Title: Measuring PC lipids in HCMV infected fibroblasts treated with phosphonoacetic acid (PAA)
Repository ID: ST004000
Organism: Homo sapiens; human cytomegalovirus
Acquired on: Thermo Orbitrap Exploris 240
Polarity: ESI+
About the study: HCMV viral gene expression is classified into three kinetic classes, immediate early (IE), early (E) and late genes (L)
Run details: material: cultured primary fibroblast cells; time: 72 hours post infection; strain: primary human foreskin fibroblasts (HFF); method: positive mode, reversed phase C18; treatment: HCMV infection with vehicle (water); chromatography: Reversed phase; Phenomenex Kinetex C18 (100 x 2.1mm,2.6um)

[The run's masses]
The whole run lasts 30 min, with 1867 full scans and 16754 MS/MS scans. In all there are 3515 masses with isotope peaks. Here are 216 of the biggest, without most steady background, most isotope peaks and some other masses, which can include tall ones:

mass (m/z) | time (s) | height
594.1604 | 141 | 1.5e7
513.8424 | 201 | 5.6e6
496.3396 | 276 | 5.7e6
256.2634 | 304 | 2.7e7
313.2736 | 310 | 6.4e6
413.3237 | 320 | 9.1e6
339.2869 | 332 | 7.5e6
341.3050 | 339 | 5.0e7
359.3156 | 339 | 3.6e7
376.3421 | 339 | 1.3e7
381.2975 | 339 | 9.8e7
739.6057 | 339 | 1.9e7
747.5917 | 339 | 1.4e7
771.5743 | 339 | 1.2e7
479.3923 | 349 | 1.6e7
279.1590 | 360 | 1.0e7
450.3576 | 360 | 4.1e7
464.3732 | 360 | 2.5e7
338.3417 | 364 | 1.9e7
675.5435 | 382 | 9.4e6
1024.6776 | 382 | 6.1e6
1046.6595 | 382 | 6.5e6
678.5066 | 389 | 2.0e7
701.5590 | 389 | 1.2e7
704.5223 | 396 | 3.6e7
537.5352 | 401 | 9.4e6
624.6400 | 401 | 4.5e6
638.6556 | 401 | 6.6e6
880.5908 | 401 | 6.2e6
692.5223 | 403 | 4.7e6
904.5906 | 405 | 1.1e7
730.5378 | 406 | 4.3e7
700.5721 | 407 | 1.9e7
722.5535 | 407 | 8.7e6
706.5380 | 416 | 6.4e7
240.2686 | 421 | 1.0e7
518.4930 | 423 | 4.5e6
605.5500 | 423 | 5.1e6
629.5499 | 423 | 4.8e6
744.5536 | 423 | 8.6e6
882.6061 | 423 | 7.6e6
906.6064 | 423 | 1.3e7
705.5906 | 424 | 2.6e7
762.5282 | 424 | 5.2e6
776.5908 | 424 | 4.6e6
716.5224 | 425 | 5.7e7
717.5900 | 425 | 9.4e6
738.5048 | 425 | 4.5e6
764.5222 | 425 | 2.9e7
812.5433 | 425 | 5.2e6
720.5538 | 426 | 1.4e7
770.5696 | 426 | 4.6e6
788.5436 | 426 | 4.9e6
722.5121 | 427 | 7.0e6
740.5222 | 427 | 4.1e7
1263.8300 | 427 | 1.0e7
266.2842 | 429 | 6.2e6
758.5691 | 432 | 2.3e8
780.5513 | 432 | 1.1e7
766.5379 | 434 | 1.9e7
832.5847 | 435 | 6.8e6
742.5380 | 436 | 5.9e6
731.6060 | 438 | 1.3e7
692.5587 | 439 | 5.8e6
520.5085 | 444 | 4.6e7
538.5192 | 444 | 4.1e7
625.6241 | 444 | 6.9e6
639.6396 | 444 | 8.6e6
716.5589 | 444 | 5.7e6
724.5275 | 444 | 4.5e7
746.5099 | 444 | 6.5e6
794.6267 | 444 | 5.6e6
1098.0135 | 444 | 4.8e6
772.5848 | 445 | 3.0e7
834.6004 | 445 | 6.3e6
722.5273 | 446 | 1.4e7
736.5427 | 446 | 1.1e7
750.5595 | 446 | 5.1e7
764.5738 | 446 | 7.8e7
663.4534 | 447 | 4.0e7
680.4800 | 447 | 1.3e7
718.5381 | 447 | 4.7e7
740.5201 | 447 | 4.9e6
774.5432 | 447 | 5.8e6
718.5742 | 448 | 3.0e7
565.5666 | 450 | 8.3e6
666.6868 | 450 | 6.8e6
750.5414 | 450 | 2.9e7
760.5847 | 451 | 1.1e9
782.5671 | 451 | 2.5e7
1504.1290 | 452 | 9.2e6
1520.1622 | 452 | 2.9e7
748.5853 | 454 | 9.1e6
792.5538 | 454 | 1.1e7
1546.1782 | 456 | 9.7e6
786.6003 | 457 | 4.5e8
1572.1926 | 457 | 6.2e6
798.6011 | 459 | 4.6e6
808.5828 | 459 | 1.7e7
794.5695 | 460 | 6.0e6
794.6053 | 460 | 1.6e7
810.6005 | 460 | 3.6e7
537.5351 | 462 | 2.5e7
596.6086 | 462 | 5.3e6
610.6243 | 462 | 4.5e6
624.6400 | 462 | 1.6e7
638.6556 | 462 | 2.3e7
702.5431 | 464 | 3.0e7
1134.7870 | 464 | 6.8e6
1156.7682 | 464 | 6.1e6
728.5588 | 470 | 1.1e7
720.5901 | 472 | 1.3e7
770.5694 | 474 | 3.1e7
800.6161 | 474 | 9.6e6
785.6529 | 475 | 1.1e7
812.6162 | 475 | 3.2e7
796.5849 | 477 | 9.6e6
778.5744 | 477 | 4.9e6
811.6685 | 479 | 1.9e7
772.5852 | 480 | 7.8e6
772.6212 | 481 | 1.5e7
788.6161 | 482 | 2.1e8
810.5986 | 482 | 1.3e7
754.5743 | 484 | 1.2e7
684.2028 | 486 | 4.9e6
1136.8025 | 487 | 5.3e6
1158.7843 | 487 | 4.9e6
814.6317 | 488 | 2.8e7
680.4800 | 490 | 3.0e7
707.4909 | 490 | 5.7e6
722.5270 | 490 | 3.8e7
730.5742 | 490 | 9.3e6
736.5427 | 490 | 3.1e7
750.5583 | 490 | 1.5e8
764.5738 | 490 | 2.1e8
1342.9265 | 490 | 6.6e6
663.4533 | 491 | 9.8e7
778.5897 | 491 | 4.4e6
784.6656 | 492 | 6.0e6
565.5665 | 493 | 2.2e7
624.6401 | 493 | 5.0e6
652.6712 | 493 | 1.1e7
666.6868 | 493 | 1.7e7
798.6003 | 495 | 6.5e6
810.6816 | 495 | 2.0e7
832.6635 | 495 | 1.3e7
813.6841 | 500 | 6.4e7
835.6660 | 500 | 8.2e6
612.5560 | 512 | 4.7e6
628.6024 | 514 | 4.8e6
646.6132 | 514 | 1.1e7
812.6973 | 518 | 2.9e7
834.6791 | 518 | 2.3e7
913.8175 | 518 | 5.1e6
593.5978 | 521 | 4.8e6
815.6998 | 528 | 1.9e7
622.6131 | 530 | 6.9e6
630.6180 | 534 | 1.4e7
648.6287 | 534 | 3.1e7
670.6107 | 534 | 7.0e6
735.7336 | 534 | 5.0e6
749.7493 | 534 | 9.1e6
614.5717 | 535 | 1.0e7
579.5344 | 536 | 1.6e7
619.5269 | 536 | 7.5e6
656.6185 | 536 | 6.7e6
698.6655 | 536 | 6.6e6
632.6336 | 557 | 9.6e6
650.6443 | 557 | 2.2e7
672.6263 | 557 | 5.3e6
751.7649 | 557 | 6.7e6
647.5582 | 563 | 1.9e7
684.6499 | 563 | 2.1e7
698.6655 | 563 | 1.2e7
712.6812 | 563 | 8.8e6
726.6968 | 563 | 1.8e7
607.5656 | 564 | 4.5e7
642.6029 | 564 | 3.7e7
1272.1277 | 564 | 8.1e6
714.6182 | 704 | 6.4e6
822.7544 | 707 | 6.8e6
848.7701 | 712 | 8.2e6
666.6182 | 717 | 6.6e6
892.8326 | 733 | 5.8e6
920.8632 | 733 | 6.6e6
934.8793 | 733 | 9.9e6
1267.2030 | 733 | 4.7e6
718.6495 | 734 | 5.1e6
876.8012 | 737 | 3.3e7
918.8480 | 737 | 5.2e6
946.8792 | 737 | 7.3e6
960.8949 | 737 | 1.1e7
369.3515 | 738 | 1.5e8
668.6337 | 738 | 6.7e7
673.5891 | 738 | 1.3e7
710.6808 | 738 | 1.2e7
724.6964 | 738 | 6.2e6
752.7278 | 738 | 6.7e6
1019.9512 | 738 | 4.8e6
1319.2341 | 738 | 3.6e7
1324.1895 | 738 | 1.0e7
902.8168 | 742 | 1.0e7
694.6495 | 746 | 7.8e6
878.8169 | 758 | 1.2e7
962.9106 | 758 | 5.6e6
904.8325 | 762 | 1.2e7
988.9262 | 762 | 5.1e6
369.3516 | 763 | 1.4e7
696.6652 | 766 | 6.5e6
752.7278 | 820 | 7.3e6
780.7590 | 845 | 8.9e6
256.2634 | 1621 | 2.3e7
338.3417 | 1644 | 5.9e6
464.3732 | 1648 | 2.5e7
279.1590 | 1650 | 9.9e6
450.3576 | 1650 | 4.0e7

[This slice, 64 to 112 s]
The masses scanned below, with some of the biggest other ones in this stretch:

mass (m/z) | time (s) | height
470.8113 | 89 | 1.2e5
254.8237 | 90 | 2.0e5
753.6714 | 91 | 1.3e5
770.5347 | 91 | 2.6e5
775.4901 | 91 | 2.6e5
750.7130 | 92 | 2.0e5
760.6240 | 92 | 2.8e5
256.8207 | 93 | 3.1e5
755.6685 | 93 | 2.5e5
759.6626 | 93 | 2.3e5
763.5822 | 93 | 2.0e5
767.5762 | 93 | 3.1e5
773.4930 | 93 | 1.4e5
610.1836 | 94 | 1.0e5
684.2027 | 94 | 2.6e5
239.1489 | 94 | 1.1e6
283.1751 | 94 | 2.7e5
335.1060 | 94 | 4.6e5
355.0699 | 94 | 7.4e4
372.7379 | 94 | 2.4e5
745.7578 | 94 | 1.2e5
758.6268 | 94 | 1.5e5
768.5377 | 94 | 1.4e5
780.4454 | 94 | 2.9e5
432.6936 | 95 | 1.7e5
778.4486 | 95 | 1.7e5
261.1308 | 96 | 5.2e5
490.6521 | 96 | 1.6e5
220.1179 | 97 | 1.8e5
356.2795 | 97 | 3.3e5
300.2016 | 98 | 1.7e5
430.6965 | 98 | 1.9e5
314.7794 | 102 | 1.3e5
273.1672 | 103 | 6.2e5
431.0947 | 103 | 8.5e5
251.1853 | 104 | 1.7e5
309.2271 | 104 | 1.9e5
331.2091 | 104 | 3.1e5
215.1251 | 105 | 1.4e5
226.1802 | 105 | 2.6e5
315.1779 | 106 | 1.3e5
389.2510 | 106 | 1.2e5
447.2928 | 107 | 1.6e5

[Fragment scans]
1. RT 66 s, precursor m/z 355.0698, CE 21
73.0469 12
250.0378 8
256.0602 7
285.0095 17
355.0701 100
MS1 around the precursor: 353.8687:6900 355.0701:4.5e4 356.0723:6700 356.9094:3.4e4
Reads as siloxane background ion. This scan alone may not settle the call.

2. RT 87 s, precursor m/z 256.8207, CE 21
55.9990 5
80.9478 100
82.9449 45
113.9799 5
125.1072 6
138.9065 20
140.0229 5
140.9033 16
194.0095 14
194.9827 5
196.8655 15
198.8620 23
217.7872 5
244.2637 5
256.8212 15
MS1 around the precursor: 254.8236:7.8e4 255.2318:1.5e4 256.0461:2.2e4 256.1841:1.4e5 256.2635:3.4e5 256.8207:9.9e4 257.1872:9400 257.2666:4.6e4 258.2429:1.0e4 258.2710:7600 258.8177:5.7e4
Reads as inorganic or metal-containing ion. The spectrum may be mixed.

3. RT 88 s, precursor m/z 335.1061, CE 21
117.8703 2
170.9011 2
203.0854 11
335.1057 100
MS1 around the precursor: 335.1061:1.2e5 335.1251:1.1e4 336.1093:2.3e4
Best ion formula, uncertain: C16H19N2O4S+.
Structure candidates for C16H18N2O4S [M+H]+, most likely first:
  Penicillin G, CC1(C)SC2C(NC(=O)Cc3ccccc3)C(=O)N2C1C(=O)O: 19%
  other: 81%
Peak formulas, by exact mass:
  203.0854 C8H15N2O2S+
  335.1057 C16H19N2O4S+ (precursor)

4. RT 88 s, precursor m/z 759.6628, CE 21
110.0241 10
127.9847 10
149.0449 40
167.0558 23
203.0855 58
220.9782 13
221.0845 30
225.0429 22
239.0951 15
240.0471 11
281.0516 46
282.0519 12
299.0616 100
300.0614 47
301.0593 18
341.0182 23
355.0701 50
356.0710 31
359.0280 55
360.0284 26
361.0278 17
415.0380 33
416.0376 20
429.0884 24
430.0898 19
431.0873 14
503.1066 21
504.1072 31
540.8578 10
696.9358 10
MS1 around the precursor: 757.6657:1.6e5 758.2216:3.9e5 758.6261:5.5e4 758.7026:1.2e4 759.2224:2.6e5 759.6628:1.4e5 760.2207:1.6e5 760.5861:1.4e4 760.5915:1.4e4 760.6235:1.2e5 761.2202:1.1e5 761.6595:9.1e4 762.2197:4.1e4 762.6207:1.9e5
No annotation. The spectrum may be mixed.

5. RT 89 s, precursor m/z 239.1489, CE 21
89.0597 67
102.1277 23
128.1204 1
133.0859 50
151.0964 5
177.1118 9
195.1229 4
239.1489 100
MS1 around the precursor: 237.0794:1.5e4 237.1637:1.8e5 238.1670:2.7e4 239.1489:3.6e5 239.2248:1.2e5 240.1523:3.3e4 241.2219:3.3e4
Likely pentaethylene glycol, OCCOCCOCCOCCOCCO (C10H22O6, [M+H]+). Class: Organooxygen compounds.
Structure candidates for C10H22O6 [M+H]+, most likely first:
  pentaethylene glycol, OCCOCCOCCOCCOCCO: 88%
  other: 12%
Peak formulas, by exact mass:
  89.0597 C4H9O2+
  133.0859 C6H13O3+
  151.0964 C6H15O4+ (C4H8O2 lost)
  177.1118 C8H17O4+ (C2H6O2 lost)
  195.1229 C8H19O5+ (C2H4O lost)
  239.1489 C10H23O6+ (precursor)

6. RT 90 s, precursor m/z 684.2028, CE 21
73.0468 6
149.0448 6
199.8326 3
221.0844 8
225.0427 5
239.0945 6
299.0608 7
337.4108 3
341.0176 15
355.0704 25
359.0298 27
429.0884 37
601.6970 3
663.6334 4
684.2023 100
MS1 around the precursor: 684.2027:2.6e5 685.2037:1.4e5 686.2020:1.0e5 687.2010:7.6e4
Reads as siloxane background ion.

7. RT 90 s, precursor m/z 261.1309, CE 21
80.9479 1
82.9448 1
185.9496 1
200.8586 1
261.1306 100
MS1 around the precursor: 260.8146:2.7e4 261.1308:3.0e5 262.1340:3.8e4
Appears at about the same time as scan 5, and the two masses fit one molecule, C10H22O6, as [M+H]+ there and [M+Na]+ here. That would make the ion C10H22NaO6+.

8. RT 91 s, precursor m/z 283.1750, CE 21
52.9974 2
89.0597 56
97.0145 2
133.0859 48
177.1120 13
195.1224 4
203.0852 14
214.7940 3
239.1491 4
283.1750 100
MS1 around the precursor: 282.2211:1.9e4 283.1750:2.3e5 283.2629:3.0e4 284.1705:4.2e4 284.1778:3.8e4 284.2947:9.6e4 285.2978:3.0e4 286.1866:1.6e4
Hexaethylene glycol, C12H26O7, [M+H]+, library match (level 2). SMILES OCCOCCOCCOCCOCCOCCO.
Peak formulas, by exact mass:
  89.0597 C4H9O2+
  133.0859 C6H13O3+
  177.1120 C8H17O4+
  195.1224 C8H19O5+ (C4H8O2 lost)
  239.1491 C10H23O6+ (C2H4O lost)
  283.1750 C12H27O7+ (precursor)

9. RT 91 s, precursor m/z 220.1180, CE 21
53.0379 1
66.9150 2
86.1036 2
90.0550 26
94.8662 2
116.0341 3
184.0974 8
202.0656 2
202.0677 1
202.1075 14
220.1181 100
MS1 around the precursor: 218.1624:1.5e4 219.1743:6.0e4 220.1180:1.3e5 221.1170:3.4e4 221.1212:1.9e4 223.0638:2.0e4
Likely pantothenic acid, CC(C)(CO)C(O)C(=O)NCCC(=O)O (C9H17NO5, [M+H]+).
Structure candidates for C9H17NO5 [M+H]+, most likely first:
  pantothenic acid, CC(C)(CO)C(O)C(=O)NCCC(=O)O: 89%
  other: 11%
Peak formulas, by exact mass:
  53.0379 C4H5+
  90.0550 C3H8NO2+
  116.0341 C4H6NO3+
  184.0974 C9H14NO3+ (2 H2O lost)
  202.1075 C9H16NO4+ (H2O lost)
  220.1181 C9H18NO5+ (precursor)

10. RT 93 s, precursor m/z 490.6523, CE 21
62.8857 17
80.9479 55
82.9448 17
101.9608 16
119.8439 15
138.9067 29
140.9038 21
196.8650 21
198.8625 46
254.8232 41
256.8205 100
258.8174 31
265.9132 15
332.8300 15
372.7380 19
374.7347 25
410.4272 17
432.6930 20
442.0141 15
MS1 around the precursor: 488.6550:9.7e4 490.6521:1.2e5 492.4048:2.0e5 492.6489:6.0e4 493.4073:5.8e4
Reads as inorganic or metal-containing ion.

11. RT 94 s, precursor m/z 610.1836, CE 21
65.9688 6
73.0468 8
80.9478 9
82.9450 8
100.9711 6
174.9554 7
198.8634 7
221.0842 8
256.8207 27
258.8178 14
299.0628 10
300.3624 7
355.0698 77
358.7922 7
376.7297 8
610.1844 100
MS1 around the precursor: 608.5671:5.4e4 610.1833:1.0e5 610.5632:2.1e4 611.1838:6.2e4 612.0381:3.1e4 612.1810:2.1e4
Reads as siloxane background ion. This scan alone may not settle the call.

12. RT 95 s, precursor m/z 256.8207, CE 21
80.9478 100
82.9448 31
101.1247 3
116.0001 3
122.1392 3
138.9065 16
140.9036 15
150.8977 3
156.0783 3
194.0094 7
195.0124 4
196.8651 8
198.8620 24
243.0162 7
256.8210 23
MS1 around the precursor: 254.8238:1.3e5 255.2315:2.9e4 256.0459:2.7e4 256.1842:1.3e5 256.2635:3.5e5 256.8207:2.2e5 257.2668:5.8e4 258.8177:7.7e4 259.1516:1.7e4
Reads as inorganic or metal-containing ion. The spectrum may be mixed.

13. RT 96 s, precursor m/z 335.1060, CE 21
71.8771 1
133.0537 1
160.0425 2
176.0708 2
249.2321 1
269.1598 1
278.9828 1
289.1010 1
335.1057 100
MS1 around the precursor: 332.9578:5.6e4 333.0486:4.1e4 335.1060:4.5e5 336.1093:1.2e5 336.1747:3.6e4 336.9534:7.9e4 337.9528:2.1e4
[M+H]+ of C16H18N2O4S; a weak lead is Penicillin G, CC1(C)SC2C(NC(=O)Cc3ccccc3)C(=O)N2C1C(=O)O or something close to it.
Peak formulas, by exact mass:
  160.0425 C6H10NO2S+
  176.0708 C10H10NO2+
  289.1010 C15H17N2O2S+ (CH2O2 lost)
  335.1057 C16H19N2O4S+ (precursor)

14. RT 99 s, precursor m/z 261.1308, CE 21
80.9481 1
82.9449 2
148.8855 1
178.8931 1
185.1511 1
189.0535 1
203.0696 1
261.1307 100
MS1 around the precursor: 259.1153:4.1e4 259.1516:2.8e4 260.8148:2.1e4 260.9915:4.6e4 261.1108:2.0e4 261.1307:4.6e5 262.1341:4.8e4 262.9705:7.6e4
Elutes with scan 5, and the two masses fit one molecule, C10H22O6, as [M+H]+ there and [M+Na]+ here. So this ion is probably C10H22NaO6+.

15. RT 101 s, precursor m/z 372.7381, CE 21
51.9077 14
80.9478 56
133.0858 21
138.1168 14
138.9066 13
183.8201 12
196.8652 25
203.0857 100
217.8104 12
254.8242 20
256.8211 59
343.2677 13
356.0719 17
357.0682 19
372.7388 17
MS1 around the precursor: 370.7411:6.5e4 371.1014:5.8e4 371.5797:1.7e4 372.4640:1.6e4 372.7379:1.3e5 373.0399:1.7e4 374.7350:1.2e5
Reads as inorganic or metal-containing ion.

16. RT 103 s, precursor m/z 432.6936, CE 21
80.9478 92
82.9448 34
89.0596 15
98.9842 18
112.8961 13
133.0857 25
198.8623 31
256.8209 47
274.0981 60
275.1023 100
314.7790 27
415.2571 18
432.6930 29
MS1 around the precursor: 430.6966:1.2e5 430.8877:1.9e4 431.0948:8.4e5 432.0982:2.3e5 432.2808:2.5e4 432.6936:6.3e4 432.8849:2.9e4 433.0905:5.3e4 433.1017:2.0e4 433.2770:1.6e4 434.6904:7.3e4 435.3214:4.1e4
Reads as inorganic or metal-containing ion. The spectrum may be mixed.

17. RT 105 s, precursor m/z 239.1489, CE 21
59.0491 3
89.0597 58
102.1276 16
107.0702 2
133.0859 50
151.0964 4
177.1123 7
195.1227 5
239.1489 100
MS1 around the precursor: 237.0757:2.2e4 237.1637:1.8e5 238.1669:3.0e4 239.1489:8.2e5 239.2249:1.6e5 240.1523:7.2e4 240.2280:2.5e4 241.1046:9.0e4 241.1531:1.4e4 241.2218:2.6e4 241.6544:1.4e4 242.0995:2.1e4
Likely pentaethylene glycol, OCCOCCOCCOCCOCCO (C10H22O6, [M+H]+).
Structure candidates for C10H22O6 [M+H]+, most likely first:
  pentaethylene glycol, OCCOCCOCCOCCOCCO: 88%
  other: 12%
Peak formulas, by exact mass:
  59.0491 C3H7O+
  89.0597 C4H9O2+
  133.0859 C6H13O3+
  151.0964 C6H15O4+ (C4H8O2 lost)
  177.1123 C8H17O4+ (C2H6O2 lost)
  195.1227 C8H19O5+ (C2H4O lost)
  239.1489 C10H23O6+ (precursor)

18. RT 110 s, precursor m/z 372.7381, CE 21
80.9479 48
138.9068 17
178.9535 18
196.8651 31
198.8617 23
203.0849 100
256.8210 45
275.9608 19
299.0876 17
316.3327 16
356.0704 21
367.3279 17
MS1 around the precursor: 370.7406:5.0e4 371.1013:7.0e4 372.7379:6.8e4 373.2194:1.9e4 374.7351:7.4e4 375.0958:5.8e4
Reads as inorganic or metal-containing ion. This scan alone may not settle the call.

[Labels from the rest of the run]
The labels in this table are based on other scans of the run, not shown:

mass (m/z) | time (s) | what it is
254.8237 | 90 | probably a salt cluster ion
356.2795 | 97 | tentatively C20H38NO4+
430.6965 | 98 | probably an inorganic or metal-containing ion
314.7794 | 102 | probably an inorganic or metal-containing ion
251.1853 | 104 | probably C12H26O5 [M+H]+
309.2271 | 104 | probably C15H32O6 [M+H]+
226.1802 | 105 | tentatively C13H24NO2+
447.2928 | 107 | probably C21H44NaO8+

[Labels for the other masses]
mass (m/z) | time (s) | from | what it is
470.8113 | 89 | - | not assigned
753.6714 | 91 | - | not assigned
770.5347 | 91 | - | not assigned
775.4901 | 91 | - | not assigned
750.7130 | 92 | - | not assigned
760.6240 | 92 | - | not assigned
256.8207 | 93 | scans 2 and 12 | probably an inorganic or metal-containing ion
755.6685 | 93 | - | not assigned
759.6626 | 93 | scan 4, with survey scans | probably an isotope peak of 757.6655
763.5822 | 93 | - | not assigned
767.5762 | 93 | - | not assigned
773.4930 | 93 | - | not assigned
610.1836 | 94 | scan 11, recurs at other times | probably a siloxane background ion (perhaps background, or a peak's tail)
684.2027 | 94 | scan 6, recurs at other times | probably a siloxane background ion (perhaps background, or a peak's tail)
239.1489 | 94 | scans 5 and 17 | likely pentaethylene glycol, C10H22O6 [M+H]+, usually a lab contaminant
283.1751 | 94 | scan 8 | putatively Hexaethylene glycol, C12H26O7 [M+H]+, usually a lab contaminant
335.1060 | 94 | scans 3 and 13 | tentatively Penicillin G or an isomer, C16H18N2O4S [M+H]+
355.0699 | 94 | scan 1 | probably a siloxane background ion
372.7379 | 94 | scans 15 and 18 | probably an inorganic or metal-containing ion
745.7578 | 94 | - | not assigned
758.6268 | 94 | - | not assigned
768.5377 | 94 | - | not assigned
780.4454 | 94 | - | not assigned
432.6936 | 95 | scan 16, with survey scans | probably an isotope peak of 430.6965
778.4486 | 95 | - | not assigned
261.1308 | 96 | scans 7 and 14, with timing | probably [M+Na]+ of the molecule that gives 239.1489 (likely pentaethylene glycol), usually a lab contaminant
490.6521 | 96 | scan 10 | probably an inorganic or metal-containing ion
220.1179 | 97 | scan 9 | likely pantothenic acid, C9H17NO5 [M+H]+
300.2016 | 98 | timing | probably [M+NH4]+ of the molecule that gives 283.1751 (putatively Hexaethylene glycol), usually a lab contaminant
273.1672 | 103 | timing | probably [M+Na]+ of the molecule that gives 251.1853 (C12H26O5)
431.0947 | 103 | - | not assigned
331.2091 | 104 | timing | probably [M+Na]+ of the molecule that gives 309.2271 (C15H32O6)
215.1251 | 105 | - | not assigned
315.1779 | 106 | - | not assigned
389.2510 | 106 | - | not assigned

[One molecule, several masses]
- At 94 s, 2 masses probably come from one molecule, likely pentaethylene glycol (C10H22O6), usually a lab contaminant: 239.1489 [M+H]+ and 261.1308 [M+Na]+.
- At 94 s, 2 masses probably come from one molecule, putatively Hexaethylene glycol (C12H26O7), usually a lab contaminant: 283.1751 [M+H]+ and 300.2016 [M+NH4]+.
- At 104 s, 2 masses probably come from one molecule, C15H32O6: 309.2271 [M+H]+ and 331.2091 [M+Na]+.
- At 104 s, 2 masses probably come from one molecule, C12H26O5: 251.1853 [M+H]+ and 273.1672 [M+Na]+.